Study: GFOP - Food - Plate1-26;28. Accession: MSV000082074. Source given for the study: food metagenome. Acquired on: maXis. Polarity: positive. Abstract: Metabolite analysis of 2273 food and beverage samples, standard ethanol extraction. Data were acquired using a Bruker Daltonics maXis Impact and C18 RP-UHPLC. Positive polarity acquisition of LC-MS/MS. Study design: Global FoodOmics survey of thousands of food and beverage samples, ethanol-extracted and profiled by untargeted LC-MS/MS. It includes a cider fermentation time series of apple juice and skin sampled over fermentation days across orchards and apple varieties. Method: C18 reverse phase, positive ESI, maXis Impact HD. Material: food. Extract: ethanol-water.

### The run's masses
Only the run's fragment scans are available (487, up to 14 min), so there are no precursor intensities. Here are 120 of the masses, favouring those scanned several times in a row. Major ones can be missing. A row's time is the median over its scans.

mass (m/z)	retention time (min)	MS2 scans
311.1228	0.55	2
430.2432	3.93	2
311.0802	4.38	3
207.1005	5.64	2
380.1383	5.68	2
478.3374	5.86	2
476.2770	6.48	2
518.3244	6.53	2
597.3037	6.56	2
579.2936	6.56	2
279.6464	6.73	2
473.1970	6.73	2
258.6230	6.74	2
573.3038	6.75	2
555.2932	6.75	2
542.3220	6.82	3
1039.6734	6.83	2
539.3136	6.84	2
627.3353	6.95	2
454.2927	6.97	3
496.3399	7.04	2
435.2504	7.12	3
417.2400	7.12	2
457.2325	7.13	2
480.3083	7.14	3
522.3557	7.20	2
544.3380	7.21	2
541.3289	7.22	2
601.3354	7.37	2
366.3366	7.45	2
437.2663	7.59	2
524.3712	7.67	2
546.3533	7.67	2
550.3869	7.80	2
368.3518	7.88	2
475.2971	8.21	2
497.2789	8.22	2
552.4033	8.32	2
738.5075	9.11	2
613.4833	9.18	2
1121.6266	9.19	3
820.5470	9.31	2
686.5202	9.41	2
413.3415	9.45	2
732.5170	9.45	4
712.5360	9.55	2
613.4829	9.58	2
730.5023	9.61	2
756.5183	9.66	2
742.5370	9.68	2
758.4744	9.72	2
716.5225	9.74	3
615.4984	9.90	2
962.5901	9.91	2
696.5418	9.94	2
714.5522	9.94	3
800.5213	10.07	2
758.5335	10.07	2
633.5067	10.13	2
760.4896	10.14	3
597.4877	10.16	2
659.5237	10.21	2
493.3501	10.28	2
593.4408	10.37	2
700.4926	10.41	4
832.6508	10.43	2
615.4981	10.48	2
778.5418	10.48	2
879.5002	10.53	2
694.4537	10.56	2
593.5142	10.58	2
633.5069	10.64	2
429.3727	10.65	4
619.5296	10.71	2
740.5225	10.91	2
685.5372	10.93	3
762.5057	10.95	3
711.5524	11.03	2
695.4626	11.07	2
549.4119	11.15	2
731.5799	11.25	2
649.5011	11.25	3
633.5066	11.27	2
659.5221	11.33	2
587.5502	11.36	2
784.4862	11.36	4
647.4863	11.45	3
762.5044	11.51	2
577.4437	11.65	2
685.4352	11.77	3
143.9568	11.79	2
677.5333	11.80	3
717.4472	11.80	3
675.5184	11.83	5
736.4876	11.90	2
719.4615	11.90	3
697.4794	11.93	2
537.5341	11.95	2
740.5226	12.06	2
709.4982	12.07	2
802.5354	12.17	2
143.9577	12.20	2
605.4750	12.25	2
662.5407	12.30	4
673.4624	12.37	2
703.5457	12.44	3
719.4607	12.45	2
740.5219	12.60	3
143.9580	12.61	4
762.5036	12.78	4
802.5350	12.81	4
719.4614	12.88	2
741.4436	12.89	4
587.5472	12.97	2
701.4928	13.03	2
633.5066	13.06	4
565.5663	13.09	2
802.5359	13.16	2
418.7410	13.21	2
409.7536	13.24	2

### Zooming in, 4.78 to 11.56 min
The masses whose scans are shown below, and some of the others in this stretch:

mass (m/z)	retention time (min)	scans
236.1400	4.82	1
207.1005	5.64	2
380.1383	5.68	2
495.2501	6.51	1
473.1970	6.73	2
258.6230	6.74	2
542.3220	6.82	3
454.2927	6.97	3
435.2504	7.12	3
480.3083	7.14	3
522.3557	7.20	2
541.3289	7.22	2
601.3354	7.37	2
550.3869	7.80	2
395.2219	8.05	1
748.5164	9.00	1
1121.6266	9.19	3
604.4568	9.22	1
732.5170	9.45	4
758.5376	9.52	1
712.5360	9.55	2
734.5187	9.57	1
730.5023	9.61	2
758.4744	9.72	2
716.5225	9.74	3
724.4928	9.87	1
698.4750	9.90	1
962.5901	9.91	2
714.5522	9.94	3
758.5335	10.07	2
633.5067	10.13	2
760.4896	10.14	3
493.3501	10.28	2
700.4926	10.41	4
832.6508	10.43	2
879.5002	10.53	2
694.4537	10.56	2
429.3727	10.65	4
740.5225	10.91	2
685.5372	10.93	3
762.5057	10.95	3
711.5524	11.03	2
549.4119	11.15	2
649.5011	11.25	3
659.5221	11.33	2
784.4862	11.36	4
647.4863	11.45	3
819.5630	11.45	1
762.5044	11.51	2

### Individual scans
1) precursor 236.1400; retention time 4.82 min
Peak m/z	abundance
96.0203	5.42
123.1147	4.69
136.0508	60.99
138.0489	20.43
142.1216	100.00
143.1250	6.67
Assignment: Ranked ion formulas (unconfirmed): C12H18N3O2+ 0.31.

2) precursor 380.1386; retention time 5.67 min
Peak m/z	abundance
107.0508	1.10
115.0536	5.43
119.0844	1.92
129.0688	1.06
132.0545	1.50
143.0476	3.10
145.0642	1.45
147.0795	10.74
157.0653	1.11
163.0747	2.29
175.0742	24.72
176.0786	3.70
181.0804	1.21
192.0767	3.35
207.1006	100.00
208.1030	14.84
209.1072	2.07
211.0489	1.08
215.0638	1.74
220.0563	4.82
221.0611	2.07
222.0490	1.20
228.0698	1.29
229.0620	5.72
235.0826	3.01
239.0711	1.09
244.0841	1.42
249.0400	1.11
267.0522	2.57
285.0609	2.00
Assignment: Small ions: 115.0536 C9H7+.

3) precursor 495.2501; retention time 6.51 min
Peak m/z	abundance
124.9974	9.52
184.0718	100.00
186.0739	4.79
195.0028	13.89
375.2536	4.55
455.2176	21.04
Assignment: Ranked ion formulas (unconfirmed): C28H35N2O6+ 0.24.

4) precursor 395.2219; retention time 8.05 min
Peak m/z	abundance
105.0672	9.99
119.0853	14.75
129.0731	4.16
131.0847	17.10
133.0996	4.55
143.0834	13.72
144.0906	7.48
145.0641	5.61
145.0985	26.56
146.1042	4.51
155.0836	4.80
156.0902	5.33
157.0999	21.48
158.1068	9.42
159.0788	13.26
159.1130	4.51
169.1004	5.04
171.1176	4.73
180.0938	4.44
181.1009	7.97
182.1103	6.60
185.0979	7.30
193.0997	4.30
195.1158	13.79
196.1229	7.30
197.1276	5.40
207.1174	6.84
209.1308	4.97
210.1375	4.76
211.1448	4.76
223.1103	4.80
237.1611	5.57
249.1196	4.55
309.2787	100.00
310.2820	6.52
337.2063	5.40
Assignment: Tentative composition C25H31O4+. Much of the strong signal is not assigned to this ion.

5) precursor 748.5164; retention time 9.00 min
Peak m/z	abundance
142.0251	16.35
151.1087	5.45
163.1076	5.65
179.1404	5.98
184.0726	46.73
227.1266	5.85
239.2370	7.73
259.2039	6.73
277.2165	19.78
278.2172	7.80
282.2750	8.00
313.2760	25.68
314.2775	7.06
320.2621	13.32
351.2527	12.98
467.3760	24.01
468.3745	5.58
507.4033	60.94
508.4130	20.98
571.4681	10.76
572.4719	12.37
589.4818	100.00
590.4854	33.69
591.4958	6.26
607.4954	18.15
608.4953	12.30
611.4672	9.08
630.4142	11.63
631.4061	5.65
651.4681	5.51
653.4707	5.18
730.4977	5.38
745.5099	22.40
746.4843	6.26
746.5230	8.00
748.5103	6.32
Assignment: Tentative composition C39H75NO10P+.
Peaks: m/z 142.0251 C2H9NO4P+; m/z 184.0726 C5H15NO4P+; m/z 227.1266 C12H19O4+; m/z 259.2039 C18H27O+; m/z 313.2760 C22H35N+•; m/z 351.2527 C21H35O4+; m/z 507.4033 C31H55O5+; m/z 571.4681 C37H63O4+; m/z 589.4818 C37H65O5+; m/z 591.4958 C37H67O5+ loss of C2H8NO5P; m/z 608.4953 C33H71NO6P+ loss of C6H4O4; m/z 631.4061 C37H60O6P+; m/z 651.4681 C38H68O6P+; m/z 653.4707 C34H70O9P+ loss of C5H5NO; m/z 730.4977 C39H73NO9P+ loss of H2O; m/z 748.5103 C39H75NO10P+ precursor

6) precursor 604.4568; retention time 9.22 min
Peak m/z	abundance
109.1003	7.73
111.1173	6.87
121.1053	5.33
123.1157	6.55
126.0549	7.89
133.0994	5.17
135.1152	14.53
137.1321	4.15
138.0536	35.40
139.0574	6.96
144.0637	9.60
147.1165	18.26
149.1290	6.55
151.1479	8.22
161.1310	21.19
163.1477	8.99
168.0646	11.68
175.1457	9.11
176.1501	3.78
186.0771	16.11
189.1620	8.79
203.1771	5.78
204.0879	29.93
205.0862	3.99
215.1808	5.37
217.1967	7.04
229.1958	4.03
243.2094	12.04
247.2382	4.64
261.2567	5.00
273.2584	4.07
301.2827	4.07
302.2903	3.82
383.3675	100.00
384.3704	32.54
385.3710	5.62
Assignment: Small ions: 163.1477 C12H19+, 161.1310 C12H17+, 151.1479 C11H19+, 147.1165 C11H15+, 135.1152 C10H15+, 126.0549 C6H8NO2+, 123.1157 C9H15+, 109.1003 C8H13+.

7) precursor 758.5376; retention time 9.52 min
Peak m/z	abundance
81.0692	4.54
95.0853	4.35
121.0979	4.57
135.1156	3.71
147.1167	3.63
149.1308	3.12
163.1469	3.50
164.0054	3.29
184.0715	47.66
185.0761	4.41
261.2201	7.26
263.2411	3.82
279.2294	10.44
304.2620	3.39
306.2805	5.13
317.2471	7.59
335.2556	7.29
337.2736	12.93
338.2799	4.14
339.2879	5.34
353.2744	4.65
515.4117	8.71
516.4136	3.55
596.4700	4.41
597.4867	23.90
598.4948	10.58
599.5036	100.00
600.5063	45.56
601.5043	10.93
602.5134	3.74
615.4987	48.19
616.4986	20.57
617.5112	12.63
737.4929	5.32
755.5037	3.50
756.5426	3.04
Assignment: Tentative composition C41H77NO9P+.
Peaks: m/z 81.0692 C6H9+; m/z 95.0853 C7H11+; m/z 184.0715 C5H15NO4P+; m/z 261.2201 C18H29O+; m/z 279.2294 C18H31O2+; m/z 317.2471 C21H33O2+; m/z 335.2556 C21H35O3+; m/z 337.2736 C21H37O3+; m/z 339.2879 C21H39O3+; m/z 597.4867 C39H65O4+; m/z 598.4948 C35H69NO4P+ loss of C6H8O5; m/z 617.5112 C39H69O5+ loss of C2H8NO4P

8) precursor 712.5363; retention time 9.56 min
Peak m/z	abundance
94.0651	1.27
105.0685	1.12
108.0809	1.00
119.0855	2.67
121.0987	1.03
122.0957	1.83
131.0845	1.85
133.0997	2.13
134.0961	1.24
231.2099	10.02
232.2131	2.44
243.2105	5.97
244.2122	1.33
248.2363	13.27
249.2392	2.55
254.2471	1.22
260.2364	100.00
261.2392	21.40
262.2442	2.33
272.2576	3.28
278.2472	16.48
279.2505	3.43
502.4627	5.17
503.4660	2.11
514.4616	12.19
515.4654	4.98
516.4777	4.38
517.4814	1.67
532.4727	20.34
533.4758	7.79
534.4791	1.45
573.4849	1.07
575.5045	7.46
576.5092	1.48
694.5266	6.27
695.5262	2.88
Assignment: Tentatively the lipid HexCer 34:3;O3 (C40H73NO9, [M+H]+).
Peaks: m/z 231.2099 C17H27+; m/z 243.2105 C18H27+; m/z 248.2363 C17H30N+; m/z 260.2364 C18H30N+; m/z 278.2472 C18H32NO+; m/z 514.4616 C34H60NO2+ loss of C6H14O7

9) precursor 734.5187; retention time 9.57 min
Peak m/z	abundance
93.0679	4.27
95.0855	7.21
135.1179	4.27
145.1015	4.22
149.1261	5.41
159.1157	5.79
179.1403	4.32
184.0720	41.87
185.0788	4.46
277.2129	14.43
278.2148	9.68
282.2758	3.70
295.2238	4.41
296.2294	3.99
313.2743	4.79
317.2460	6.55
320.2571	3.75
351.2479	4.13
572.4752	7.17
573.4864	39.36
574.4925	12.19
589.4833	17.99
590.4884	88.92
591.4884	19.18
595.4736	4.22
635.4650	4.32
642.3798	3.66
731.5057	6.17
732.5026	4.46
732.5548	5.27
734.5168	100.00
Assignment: Elutes with scan 8, and the two masses fit one molecule, C40H73NO9, as [M+H]+ there and [M+Na]+ here. From this scan alone: Small ions: 159.1157 C12H15+, 95.0855 C7H11+.

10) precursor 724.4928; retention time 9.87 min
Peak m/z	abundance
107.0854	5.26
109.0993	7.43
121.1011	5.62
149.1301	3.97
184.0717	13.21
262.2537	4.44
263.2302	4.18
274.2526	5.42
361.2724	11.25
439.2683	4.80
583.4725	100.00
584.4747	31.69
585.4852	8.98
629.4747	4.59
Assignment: The ion is C40H71NO8P+.

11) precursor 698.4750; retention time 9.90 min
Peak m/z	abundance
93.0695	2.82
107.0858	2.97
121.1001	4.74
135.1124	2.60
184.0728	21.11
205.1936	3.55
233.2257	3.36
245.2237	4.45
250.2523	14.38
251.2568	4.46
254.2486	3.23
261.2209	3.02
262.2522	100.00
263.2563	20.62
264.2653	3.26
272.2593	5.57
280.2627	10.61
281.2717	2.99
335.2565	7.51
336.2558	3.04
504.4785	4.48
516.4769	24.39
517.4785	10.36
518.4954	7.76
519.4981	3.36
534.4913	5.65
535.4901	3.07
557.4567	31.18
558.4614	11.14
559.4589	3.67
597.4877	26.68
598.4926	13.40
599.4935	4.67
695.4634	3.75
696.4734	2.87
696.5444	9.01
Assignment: Tentative composition C38H69NO8P+.
Peaks: m/z 121.1001 C9H13+; m/z 184.0728 C5H15NO4P+; m/z 245.2237 C18H29+; m/z 250.2523 C17H32N+; m/z 262.2522 C18H32N+; m/z 280.2627 C18H34NO+; m/z 335.2565 C21H35O3+; m/z 516.4769 C34H62NO2+ loss of C4H7O6P; m/z 598.4926 C35H69NO4P+ loss of C3O4

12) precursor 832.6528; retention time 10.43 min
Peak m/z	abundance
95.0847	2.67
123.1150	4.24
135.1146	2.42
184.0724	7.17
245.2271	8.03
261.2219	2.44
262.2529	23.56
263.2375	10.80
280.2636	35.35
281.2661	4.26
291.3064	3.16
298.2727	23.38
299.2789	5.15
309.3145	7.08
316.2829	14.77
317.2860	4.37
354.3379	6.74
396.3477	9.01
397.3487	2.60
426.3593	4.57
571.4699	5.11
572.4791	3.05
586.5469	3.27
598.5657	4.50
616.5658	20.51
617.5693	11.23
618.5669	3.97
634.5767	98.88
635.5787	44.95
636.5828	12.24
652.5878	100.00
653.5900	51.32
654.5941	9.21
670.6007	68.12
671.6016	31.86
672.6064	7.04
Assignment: Tentative composition C46H90NO11+.
Peaks: m/z 262.2529 C18H32N+; m/z 298.2727 C18H36NO2+; m/z 309.3145 C21H41O+; m/z 316.2829 C18H38NO3+; m/z 617.5693 C37H77O6+; m/z 634.5767 C40H76NO4+ loss of C6H14O7

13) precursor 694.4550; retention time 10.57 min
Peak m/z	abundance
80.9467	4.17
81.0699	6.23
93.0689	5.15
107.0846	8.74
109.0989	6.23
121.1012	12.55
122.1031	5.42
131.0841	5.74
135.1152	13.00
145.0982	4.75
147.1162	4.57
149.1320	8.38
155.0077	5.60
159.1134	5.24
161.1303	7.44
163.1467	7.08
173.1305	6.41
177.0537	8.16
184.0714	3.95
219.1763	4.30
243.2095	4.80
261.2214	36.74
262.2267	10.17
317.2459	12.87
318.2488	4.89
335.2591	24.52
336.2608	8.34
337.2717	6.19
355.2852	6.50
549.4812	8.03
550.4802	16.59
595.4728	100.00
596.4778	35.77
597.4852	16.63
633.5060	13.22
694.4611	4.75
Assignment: Small ions: 163.1467 C12H19+, 149.1320 C11H17+, 135.1152 C10H15+, 131.0841 C10H11+, 121.1012 C9H13+, 107.0846 C8H11+, 93.0689 C7H9+, 81.0699 C6H9+.

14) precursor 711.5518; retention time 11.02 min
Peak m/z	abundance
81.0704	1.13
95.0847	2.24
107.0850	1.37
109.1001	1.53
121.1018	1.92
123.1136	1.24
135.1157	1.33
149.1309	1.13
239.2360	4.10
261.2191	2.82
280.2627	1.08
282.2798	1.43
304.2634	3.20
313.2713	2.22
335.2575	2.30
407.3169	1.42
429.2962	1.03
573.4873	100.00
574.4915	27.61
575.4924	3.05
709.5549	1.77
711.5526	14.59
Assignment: Tentative composition C43H76NaO6+.
Peaks: m/z 239.2360 C16H31O+; m/z 573.4873 C37H65O4+ loss of C6H11NaO2; m/z 711.5526 C43H76NaO6+ precursor

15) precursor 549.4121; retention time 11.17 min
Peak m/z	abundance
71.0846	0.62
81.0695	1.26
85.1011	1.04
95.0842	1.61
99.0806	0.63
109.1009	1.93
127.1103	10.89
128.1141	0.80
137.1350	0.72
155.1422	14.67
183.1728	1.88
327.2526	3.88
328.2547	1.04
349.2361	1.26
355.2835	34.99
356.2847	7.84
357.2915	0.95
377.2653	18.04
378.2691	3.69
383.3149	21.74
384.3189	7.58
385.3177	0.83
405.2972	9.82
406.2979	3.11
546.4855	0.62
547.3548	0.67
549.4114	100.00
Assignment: Likely formula C31H58O6 ([M+Na]+, ion C31H58NaO6+).
Peaks: m/z 95.0842 C7H11+; m/z 109.1009 C8H13+; m/z 127.1103 C8H15O+; m/z 155.1422 C10H19O+; m/z 183.1728 C12H23O+; m/z 327.2526 C19H35O4+; m/z 355.2835 C21H39O4+ loss of C10H19NaO2; m/z 377.2653 C21H38NaO4+ loss of C10H20O2; m/z 383.3149 C23H43O4+ loss of C8H15NaO2; m/z 405.2972 C23H42NaO4+ loss of C8H16O2; m/z 549.4114 C31H58NaO6+ precursor

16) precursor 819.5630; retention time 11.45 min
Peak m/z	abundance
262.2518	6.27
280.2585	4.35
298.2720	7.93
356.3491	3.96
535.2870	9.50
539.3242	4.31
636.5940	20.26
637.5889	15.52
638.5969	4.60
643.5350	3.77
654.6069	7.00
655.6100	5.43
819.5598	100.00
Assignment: Tentative composition C44H81N2NaO8P+. Another ion of the same compound would help confirm this.
Peaks: m/z 262.2518 C18H32N+; m/z 280.2585 C16H35NNaO+; m/z 298.2720 C18H36NO2+; m/z 356.3491 C22H46NO2+; m/z 535.2870 C26H45N2NaO6P+; m/z 539.3242 C28H48N2O6P+; m/z 819.5598 C44H81N2NaO8P+ precursor

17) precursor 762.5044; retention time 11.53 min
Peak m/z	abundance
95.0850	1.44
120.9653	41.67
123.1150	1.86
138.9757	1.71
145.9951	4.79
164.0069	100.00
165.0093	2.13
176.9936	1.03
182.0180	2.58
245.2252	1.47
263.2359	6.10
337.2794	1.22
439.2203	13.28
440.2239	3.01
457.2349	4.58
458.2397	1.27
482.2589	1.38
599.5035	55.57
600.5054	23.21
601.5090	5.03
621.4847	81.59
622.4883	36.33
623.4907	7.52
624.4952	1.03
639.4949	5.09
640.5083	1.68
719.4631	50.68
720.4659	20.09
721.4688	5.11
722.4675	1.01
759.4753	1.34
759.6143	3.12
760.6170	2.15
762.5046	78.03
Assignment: Likely formula C41H74NO8P ([M+Na]+, ion C41H74NNaO8P+).
Peaks: m/z 164.0069 C2H8NNaO4P+; m/z 263.2359 C18H31O+; m/z 457.2349 C23H38O7P+; m/z 762.5046 C41H74NNaO8P+ precursor

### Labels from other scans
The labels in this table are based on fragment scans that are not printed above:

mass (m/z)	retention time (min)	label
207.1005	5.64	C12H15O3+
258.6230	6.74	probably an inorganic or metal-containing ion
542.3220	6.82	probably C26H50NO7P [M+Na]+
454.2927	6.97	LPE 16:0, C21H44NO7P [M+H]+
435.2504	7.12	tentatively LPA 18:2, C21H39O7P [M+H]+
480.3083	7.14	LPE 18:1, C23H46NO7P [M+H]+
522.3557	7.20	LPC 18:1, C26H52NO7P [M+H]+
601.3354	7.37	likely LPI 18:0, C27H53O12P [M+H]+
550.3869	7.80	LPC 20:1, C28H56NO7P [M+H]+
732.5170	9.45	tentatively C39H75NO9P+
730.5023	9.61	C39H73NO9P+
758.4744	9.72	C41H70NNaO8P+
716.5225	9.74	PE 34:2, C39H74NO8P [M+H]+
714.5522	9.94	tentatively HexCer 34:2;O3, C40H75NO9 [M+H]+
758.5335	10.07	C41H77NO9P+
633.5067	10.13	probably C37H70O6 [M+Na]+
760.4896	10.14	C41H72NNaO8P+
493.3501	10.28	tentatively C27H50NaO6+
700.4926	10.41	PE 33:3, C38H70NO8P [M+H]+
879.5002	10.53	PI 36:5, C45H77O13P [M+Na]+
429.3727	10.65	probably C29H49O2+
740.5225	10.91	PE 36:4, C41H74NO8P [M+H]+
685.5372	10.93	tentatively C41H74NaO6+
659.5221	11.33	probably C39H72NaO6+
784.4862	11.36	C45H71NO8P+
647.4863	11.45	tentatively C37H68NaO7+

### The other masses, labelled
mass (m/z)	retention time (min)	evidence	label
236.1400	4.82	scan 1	unlabelled
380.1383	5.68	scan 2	unlabelled
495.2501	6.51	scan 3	unlabelled
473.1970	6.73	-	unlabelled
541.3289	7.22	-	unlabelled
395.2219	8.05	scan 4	tentatively C25H31O4+ (the spectrum may be mixed)
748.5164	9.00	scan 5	tentatively C39H75NO10P+
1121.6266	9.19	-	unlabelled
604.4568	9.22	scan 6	unlabelled
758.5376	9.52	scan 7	tentatively C41H77NO9P+
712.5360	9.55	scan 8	tentatively HexCer 34:3;O3, C40H73NO9 [M+H]+
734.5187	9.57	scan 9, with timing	probably [M+Na]+ of the molecule that gives 712.5360 (tentatively HexCer 34:3;O3)
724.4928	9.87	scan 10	probably C40H71NO8P+
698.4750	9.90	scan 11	tentatively C38H69NO8P+
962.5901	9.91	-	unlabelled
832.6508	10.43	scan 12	tentatively C46H90NO11+
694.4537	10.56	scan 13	unlabelled
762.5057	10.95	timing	probably [M+Na]+ of the molecule that gives 740.5225 (PE 36:4)
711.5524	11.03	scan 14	tentatively C43H76NaO6+
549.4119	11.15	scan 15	probably C31H58O6 [M+Na]+
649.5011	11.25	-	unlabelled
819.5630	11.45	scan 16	tentatively C44H81N2NaO8P+
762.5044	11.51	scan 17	probably C41H74NO8P [M+Na]+

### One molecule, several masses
- At 9.55 min, 2 masses probably come from one molecule, tentatively HexCer 34:3;O3 (C40H73NO9): 712.5360 [M+H]+ and 734.5187 [M+Na]+.
- At 10.91 min, 2 masses probably come from one molecule, PE 36:4 (C41H74NO8P): 740.5225 [M+H]+ and 762.5057 [M+Na]+.